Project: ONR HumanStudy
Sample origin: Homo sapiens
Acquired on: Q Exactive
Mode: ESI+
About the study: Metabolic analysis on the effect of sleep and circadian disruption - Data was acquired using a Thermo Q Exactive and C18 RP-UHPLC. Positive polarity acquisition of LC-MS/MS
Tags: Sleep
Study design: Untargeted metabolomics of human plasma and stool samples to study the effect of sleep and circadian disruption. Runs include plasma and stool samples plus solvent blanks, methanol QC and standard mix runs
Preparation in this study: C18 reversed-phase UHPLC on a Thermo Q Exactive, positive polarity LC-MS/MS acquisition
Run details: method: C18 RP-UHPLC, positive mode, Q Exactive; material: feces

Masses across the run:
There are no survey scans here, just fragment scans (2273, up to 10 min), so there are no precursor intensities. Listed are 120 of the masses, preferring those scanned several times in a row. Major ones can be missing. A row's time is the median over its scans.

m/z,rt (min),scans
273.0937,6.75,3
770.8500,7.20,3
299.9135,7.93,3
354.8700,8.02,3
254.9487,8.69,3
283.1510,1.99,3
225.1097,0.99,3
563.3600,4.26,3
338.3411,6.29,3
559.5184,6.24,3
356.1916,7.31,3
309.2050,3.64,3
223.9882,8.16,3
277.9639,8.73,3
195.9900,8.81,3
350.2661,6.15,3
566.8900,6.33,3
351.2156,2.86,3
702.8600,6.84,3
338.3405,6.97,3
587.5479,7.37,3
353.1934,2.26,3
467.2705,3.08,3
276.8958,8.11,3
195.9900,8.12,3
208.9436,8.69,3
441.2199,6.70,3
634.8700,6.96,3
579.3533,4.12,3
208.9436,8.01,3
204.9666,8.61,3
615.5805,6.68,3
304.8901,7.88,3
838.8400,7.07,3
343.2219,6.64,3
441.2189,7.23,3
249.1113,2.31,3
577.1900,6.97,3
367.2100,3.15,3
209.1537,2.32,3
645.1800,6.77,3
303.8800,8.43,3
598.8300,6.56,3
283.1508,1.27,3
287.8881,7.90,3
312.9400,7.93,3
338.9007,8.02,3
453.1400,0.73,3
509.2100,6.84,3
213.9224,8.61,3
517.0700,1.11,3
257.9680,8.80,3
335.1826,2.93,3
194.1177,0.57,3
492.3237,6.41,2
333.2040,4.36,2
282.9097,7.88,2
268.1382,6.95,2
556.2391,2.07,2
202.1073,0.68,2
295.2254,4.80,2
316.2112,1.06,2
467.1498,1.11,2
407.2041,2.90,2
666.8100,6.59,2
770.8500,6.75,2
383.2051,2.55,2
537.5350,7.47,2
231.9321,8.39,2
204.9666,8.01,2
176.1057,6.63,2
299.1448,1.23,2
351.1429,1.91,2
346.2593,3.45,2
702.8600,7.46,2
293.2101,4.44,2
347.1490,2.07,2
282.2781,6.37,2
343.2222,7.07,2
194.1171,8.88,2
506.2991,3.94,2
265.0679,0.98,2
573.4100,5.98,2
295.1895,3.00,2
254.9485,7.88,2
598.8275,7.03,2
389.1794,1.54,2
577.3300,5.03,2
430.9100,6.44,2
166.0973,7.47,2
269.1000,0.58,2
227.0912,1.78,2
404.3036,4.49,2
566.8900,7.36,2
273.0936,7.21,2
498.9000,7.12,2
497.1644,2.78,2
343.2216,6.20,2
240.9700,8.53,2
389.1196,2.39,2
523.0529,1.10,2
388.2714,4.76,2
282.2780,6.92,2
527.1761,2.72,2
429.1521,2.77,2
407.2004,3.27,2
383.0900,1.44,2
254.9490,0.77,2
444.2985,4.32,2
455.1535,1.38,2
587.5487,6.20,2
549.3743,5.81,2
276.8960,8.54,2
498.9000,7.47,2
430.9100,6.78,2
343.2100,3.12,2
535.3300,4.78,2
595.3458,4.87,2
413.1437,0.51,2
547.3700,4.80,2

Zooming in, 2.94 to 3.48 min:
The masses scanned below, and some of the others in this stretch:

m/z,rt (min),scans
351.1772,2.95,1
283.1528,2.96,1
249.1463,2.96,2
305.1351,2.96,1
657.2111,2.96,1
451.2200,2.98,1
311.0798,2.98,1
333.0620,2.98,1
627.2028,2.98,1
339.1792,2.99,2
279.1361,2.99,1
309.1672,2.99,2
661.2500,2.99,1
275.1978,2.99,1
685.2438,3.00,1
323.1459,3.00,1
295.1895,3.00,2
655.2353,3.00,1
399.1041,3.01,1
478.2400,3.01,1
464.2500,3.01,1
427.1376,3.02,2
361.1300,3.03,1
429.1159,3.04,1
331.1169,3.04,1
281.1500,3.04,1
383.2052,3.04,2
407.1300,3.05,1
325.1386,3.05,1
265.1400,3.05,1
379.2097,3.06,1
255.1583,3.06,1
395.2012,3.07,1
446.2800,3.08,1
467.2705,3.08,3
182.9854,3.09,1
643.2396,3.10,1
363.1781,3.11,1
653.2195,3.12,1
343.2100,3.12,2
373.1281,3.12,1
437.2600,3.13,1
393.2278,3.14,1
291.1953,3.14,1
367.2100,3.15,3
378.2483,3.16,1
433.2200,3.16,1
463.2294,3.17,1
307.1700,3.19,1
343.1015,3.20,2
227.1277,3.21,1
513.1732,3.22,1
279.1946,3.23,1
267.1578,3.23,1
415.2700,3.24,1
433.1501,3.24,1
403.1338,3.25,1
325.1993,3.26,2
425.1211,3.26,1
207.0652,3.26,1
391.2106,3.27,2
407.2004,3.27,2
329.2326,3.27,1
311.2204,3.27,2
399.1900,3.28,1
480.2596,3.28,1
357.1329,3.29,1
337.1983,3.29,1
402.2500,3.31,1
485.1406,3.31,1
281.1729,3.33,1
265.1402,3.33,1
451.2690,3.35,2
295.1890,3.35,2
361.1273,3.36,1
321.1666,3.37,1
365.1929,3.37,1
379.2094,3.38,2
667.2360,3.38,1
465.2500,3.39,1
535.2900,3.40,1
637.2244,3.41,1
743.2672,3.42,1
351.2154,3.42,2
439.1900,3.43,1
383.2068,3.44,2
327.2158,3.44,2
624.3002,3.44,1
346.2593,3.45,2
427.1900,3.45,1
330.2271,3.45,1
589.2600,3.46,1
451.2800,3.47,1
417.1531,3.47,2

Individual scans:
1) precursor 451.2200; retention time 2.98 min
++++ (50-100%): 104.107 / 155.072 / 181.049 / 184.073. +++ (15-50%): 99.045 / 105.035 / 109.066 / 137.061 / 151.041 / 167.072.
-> Low-mass fragments fit 104.107 C5H14NO+. Often a marker: 104.107 (choline); isomers are possible. No formula scored well. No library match.

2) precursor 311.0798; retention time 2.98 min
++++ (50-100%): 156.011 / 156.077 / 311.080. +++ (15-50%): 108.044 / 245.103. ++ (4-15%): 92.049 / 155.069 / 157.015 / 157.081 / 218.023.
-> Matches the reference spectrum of Sulfadimethoxine. Formula C12H14N4O4S, ion [M+H]+, structure COc1cc(NS(=O)(=O)c2ccc(N)cc2)nc(OC)n1. Ambiguous: Sulfadoxine (COc1ncnc(NS(=O)(=O)c2ccc(N)cc2)c1OC) fits too.

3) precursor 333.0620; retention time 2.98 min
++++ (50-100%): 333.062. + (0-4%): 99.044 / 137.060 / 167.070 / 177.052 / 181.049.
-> Elutes with scan 2, and together they fit one molecule, C12H14N4O4S, as [M+H]+ there and [M+Na]+ here. [M+Na]+ of C12H14N4O4S, probably Sulfadimethoxine, COc1cc(NS(=O)(=O)c2ccc(N)cc2)nc(OC)n1. This ion alone may not settle the call. (p = 0.74)

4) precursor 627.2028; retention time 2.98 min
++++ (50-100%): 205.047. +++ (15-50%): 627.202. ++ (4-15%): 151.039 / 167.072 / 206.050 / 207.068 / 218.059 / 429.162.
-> Likely formula C30H36O13 ([M+Na]+, ion C30H36NaO13+). This ion alone may not settle the call. (p = 0.83)

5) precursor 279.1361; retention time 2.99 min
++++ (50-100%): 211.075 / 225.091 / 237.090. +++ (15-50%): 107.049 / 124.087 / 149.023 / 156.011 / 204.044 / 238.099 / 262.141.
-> Losses from the precursor: C3H6 to 237.090, C5H8 to 211.075. Ranked ion formulas (unconfirmed): C19H19O2+, score 0.24; C11H23N2O4S+, score 0.15. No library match.

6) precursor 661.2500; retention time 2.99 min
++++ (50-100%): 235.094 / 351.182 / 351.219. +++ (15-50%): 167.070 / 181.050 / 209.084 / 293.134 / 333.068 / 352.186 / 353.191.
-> Likely formula C33H40O14 ([M+H]+, ion C33H41O14+). A better scan would help confirm this. (p = 0.88)

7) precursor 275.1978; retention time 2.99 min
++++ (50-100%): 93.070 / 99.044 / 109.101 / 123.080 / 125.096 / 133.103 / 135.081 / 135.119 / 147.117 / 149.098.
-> Assigned product ions: 147.117 C11H15+, 135.081 C9H11O+, 123.080 C8H11O+, 109.101 C8H13+, 99.044 C5H7O2+, 93.070 C7H9+. Ion formula C18H27O2+; adduct and structure open. (p = 1.00)

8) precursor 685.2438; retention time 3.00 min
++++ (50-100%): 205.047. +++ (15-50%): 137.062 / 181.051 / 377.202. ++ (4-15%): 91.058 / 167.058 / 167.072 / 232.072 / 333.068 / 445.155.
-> No formula scored well. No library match.

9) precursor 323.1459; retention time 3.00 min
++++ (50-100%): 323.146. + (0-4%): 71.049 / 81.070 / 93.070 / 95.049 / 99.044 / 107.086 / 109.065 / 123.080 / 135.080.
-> Ion formula C15H24NaO6+; adduct and structure open. This ion alone may not settle the call. (p = 0.94)

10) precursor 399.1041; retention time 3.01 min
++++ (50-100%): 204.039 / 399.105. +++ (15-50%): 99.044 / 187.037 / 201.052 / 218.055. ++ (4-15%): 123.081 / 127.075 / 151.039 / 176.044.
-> Best ion formula, uncertain: C19H20NaO8+. (p = 0.74)

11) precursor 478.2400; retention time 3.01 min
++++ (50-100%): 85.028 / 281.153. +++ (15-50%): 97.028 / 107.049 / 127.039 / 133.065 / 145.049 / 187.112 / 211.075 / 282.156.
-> [M+NH4]+ of C25H32O8; a weak lead is Aceroside I, OCC1OC(Oc2ccc3cc2Oc2ccc(cc2)CCC(O)CCCC3)C(O)C(O)C1O or something close to it. (p = 0.52).
Candidates for C25H32O8 [M+NH4]+, with the chance of each:
- 20% Aceroside I, OCC1OC(Oc2ccc3cc2Oc2ccc(cc2)CCC(O)CCCC3)C(O)C(O)C1O
- 10% Aceroside B1, OCC1OC(Oc2ccc3cc2Oc2ccc(cc2)CCCCC(O)CC3)C(O)C(O)C1O
- 3% OCC1OC(Oc2cc3ccc2Oc2ccc(cc2)CCC(O)CCCC3)C(O)C(O)C1O
- 67% none of these

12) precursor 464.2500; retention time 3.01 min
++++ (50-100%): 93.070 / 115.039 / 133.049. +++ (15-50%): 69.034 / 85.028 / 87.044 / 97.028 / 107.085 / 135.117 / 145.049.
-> Likely formula C21H34O10 ([M+NH4]+, ion C21H38NO10+). (p = 0.99)

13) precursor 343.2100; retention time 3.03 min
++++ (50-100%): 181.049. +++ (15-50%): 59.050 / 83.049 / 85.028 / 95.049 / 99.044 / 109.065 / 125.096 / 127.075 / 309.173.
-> Likely formula C18H30O6 ([M+H]+, ion C18H31O6+). (p = 0.79)

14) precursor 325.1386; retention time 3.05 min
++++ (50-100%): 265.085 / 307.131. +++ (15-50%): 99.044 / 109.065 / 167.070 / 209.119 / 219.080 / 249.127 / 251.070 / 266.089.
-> Best ion formula, uncertain: C15H21N2O6+. This ion alone may not settle the call.

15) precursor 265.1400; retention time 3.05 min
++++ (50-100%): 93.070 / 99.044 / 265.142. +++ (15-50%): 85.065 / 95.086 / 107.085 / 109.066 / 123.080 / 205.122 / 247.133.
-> Ion formula C15H21O4+; adduct and structure open. (p = 1.00)

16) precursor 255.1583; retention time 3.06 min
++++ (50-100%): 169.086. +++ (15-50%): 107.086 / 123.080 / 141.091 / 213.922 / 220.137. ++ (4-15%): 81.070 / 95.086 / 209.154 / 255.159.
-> Fragment formulas: 169.086 C9H13O3+, 141.091 C8H13O2+, 123.080 C8H11O+, 107.086 C8H11+. Ion formula C14H23O4+; adduct and structure open. (p = 0.99)

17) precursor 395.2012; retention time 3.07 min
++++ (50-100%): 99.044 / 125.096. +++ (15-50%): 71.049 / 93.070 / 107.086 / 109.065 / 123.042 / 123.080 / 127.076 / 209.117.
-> Low-mass fragments fit 107.086 C8H11+, 93.070 C7H9+. No formula scored well. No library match. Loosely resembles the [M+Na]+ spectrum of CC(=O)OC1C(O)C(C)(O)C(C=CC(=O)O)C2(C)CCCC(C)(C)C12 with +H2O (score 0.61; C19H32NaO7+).

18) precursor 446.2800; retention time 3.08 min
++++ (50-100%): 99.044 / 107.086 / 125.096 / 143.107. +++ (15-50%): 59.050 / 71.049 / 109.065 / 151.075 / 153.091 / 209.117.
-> Low-mass fragments fit 107.086 C8H11+, 59.050 C3H7O+. Ranked ion formulas (unconfirmed): C28H36N3O2+, score 0.20. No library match.

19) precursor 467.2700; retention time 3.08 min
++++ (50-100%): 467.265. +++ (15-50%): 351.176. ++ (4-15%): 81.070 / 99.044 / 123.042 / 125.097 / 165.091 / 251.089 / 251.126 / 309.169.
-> Low-mass fragments fit 81.070 C6H9+. No formula scored well. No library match.

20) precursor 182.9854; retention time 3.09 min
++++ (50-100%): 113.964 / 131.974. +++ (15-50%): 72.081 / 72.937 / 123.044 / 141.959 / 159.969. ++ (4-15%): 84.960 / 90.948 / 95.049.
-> Likely inorganic or metal-containing ion. (p = 0.80)

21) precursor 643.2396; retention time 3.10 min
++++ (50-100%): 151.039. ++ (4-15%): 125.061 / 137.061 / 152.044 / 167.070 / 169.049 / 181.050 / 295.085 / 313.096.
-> Ion formula C33H39O13+; adduct and structure open. (p = 0.95)

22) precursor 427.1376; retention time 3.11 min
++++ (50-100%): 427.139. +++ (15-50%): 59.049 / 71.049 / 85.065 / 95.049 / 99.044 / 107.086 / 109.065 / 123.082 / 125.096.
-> Likely formula C21H24O8 ([M+Na]+, ion C21H24NaO8+). A better scan would help confirm this. (p = 0.71)

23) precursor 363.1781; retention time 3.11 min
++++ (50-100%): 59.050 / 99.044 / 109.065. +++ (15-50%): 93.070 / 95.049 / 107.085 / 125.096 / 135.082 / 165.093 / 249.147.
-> Best ion formula, uncertain: C18H28NaO6+. This ion alone may not settle the call. (p = 0.89)

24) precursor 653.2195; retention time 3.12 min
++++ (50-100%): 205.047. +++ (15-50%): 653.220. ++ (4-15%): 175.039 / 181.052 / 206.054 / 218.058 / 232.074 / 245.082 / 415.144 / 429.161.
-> Fragments: 245.082 C14H13O4+, 205.047 C9H10NaO4+, 175.039 C10H7O3+. Likely formula C32H38O13 ([M+Na]+, ion C32H38NaO13+). (p = 0.98)

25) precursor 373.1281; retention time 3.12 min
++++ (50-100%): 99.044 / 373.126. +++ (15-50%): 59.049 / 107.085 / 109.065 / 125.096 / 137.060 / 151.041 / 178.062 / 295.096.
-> Best ion formula, uncertain: C20H21O7+. A better scan would help confirm this. (p = 0.69)

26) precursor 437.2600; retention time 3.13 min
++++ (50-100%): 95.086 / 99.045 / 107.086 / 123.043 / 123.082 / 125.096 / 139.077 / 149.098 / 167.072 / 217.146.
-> Low-mass fragments fit 123.082 C8H11O+, 107.086 C8H11+, 95.086 C7H11+. No formula scored well. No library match.

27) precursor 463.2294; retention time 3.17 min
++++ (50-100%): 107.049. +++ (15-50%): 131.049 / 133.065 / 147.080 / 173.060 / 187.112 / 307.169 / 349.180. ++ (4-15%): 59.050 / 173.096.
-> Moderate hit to 2-[1,7-bis(4-hydroxyphenyl)heptan-3-yloxy]-6-(hydroxymethyl)oxane-3,4,5-triol, OCC1OC(OC(CCCCc2ccc(O)cc2)CCc2ccc(O)cc2)C(O)C(O)C1O; C25H34O8 as [M+H]+. The formula is firmer than the structure.

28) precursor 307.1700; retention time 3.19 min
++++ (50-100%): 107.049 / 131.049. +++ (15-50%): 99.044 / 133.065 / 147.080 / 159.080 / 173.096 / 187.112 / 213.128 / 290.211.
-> Assigned product ions: 173.096 C12H13O+, 131.049 C9H7O+, 107.049 C7H7O+. Ion formula C21H23O2+; adduct and structure open. (p = 0.98)

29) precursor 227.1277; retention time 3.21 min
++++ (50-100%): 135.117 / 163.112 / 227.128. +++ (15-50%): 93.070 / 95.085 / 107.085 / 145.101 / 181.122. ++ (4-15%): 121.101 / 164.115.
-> Assigned ions: 163.112 C11H15O+, 145.101 C11H13+, 135.117 C10H15+, 95.085 C7H11+. Likely formula C12H18O4 ([M+H]+, ion C12H19O4+). (p = 0.92)

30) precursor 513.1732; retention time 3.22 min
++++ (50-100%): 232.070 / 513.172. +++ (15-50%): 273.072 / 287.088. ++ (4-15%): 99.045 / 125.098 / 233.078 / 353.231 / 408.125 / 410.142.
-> Likely formula C25H30O10 ([M+Na]+, ion C25H30NaO10+). (p = 0.93)

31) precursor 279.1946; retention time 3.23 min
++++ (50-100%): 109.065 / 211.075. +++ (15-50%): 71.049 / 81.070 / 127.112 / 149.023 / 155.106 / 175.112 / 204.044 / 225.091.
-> Ion formula C17H27O3+; adduct and structure open. (p = 0.98)

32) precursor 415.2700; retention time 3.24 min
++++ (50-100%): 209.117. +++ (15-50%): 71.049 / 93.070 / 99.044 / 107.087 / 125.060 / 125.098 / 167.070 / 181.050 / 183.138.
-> Low-mass fragments fit 107.087 C8H11+. Ranked ion formulas (unconfirmed): C22H39O7+, score 0.25. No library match.

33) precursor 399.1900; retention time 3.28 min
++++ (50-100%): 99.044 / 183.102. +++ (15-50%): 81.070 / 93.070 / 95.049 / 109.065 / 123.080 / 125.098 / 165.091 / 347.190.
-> Low-mass fragments fit 93.070 C7H9+, 81.070 C6H9+. Ranked ion formulas (unconfirmed): C22H27N2O5+, score 0.24. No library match.

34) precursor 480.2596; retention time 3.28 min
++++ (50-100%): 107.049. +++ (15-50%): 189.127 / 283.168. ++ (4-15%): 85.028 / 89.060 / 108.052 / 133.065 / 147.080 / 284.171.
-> Putatively 2-[1,7-bis(4-hydroxyphenyl)heptan-3-yloxy]-6-(hydroxymethyl)oxane-3,4,5-triol (C25H34O8, [M+NH4]+): OCC1OC(OC(CCCCc2ccc(O)cc2)CCc2ccc(O)cc2)C(O)C(O)C1O A positional isomer or stereoisomer could give the same spectrum.

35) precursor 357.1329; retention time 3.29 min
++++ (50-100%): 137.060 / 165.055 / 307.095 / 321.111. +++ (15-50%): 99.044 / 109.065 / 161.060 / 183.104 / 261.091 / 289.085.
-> Ion formula C20H21O6+; adduct and structure open. (p = 0.94)

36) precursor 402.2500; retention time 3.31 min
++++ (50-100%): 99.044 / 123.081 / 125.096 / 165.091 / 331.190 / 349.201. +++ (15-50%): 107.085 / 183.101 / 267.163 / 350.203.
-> Fragment formulas: 349.201 C20H29O5+, 165.091 C10H13O2+, 99.044 C5H7O2+. Ion formula C20H36NO7+; adduct and structure open. (p = 1.00)

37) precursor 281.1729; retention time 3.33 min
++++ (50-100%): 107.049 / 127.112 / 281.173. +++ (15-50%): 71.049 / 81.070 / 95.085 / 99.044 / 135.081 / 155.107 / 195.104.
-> Fragments: 155.107 C9H15O2+, 127.112 C8H15O+, 107.049 C7H7O+, 99.044 C5H7O2+, 81.070 C6H9+, 71.049 C4H7O+. Likely formula C16H24O4 ([M+H]+, ion C16H25O4+). (p = 0.92)

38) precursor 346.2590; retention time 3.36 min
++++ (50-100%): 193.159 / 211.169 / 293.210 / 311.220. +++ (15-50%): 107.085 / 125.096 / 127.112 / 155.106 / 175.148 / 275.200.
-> Fragment formulas: 311.220 C18H31O4+, 293.210 C18H29O3+, 211.169 C13H23O2+, 127.112 C8H15O+. Likely formula C18H32O5 ([M+NH4]+, ion C18H36NO5+). (p = 0.92)

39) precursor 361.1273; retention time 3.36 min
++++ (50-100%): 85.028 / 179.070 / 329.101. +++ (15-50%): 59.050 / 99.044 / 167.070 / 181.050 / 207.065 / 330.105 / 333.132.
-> Likely formula C19H20O7 ([M+H]+, ion C19H21O7+). (p = 0.96)

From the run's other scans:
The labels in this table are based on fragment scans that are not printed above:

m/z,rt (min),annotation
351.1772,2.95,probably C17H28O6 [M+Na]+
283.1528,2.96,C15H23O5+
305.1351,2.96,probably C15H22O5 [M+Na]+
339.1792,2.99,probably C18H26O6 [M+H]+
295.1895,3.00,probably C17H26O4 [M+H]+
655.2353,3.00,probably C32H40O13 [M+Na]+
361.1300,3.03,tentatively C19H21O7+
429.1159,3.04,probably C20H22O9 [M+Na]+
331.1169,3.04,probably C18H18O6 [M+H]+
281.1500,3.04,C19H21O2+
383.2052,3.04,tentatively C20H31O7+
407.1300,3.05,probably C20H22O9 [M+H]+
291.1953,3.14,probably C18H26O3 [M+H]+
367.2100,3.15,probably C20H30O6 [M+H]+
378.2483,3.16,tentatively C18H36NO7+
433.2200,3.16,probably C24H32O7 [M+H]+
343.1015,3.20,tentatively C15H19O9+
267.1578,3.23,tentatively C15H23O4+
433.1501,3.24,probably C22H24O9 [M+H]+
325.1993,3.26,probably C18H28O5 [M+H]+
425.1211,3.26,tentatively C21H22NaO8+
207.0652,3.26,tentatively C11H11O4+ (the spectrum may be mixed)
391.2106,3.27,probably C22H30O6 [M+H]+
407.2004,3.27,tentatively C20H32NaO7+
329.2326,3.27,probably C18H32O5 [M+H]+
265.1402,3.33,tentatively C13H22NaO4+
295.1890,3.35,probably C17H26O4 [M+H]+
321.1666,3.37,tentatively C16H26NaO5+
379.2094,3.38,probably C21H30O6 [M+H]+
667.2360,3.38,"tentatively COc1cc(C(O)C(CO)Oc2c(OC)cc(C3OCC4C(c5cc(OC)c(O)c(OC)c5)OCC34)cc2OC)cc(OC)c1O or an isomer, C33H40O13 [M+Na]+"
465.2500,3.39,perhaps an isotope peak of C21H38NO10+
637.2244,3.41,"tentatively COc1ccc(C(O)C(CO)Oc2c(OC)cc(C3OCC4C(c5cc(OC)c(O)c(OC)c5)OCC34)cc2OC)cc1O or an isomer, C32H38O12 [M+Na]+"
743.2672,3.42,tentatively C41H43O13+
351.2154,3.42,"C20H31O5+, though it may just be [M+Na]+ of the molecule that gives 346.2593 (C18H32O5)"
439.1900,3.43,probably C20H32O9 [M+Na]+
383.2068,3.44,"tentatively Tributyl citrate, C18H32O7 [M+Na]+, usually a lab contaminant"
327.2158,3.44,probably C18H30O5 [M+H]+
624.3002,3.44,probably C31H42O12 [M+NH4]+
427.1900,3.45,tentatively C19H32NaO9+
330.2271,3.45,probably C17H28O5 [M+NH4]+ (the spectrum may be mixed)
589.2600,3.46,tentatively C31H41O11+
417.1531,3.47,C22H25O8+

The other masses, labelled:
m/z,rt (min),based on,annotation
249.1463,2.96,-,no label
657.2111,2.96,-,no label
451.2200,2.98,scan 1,no label
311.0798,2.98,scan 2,"putatively Sulfadimethoxine or an isomer, C12H14N4O4S [M+H]+, often an added standard"
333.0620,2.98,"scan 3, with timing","probably [M+Na]+ of the molecule that gives 311.0798 (putatively Sulfadimethoxine or an isomer), often an added standard"
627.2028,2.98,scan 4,probably C30H36O13 [M+Na]+
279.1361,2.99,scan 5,no label
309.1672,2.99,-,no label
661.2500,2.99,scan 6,probably C33H40O14 [M+H]+
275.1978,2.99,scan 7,C18H27O2+
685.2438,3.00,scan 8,no label
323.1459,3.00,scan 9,probably C15H24NaO6+
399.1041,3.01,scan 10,tentatively C19H20NaO8+
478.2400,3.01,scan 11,"tentatively Aceroside I or an isomer, C25H32O8 [M+NH4]+"
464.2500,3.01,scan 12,probably C21H34O10 [M+NH4]+
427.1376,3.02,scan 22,probably C21H24O8 [M+Na]+
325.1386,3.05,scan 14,tentatively C15H21N2O6+
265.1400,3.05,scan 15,C15H21O4+
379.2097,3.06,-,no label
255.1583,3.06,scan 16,C14H23O4+
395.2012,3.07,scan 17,no label
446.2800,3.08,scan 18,no label
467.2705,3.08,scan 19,no label
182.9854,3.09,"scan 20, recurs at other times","probably an inorganic or metal-containing ion (perhaps background, or a peak's tail)"
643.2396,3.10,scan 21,C33H39O13+
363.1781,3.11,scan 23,tentatively C18H28NaO6+
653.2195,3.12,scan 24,probably C32H38O13 [M+Na]+
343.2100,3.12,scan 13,probably C18H30O6 [M+H]+
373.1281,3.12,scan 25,tentatively C20H21O7+
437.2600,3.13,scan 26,no label
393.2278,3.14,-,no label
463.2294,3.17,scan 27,"tentatively 2-[1,7-bis(4-hydroxyphenyl)heptan-3-yloxy]-6-(hydroxymethyl)oxane-3,4,5-triol or an isomer, C25H34O8 [M+H]+"
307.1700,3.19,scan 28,C21H23O2+
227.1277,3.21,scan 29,probably C12H18O4 [M+H]+
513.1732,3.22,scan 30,probably C25H30O10 [M+Na]+
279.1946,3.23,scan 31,C17H27O3+
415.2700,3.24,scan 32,no label
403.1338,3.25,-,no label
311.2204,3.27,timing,probably [M+H-H2O]+ of the molecule that gives 329.2326 (C18H32O5)
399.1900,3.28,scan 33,no label
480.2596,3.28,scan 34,"putatively 2-[1,7-bis(4-hydroxyphenyl)heptan-3-yloxy]-6-(hydroxymethyl)oxane-3,4,5-triol or an isomer, C25H34O8 [M+NH4]+"
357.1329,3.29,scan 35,C20H21O6+
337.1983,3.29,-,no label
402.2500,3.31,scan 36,C20H36NO7+
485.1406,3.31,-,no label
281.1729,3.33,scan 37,probably C16H24O4 [M+H]+
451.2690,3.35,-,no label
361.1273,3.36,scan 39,probably C19H20O7 [M+H]+
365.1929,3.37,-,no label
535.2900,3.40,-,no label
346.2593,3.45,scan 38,probably C18H32O5 [M+NH4]+
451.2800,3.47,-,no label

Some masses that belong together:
- At 2.98 min, 2 masses probably come from one molecule, putatively Sulfadimethoxine or an isomer (C12H14N4O4S), often an added standard: 311.0798 [M+H]+ and 333.0620 [M+Na]+.
- At 3.27 min, 2 masses probably come from one molecule, C18H32O5: 329.2326 [M+H]+ and 311.2204 [M+H-H2O]+.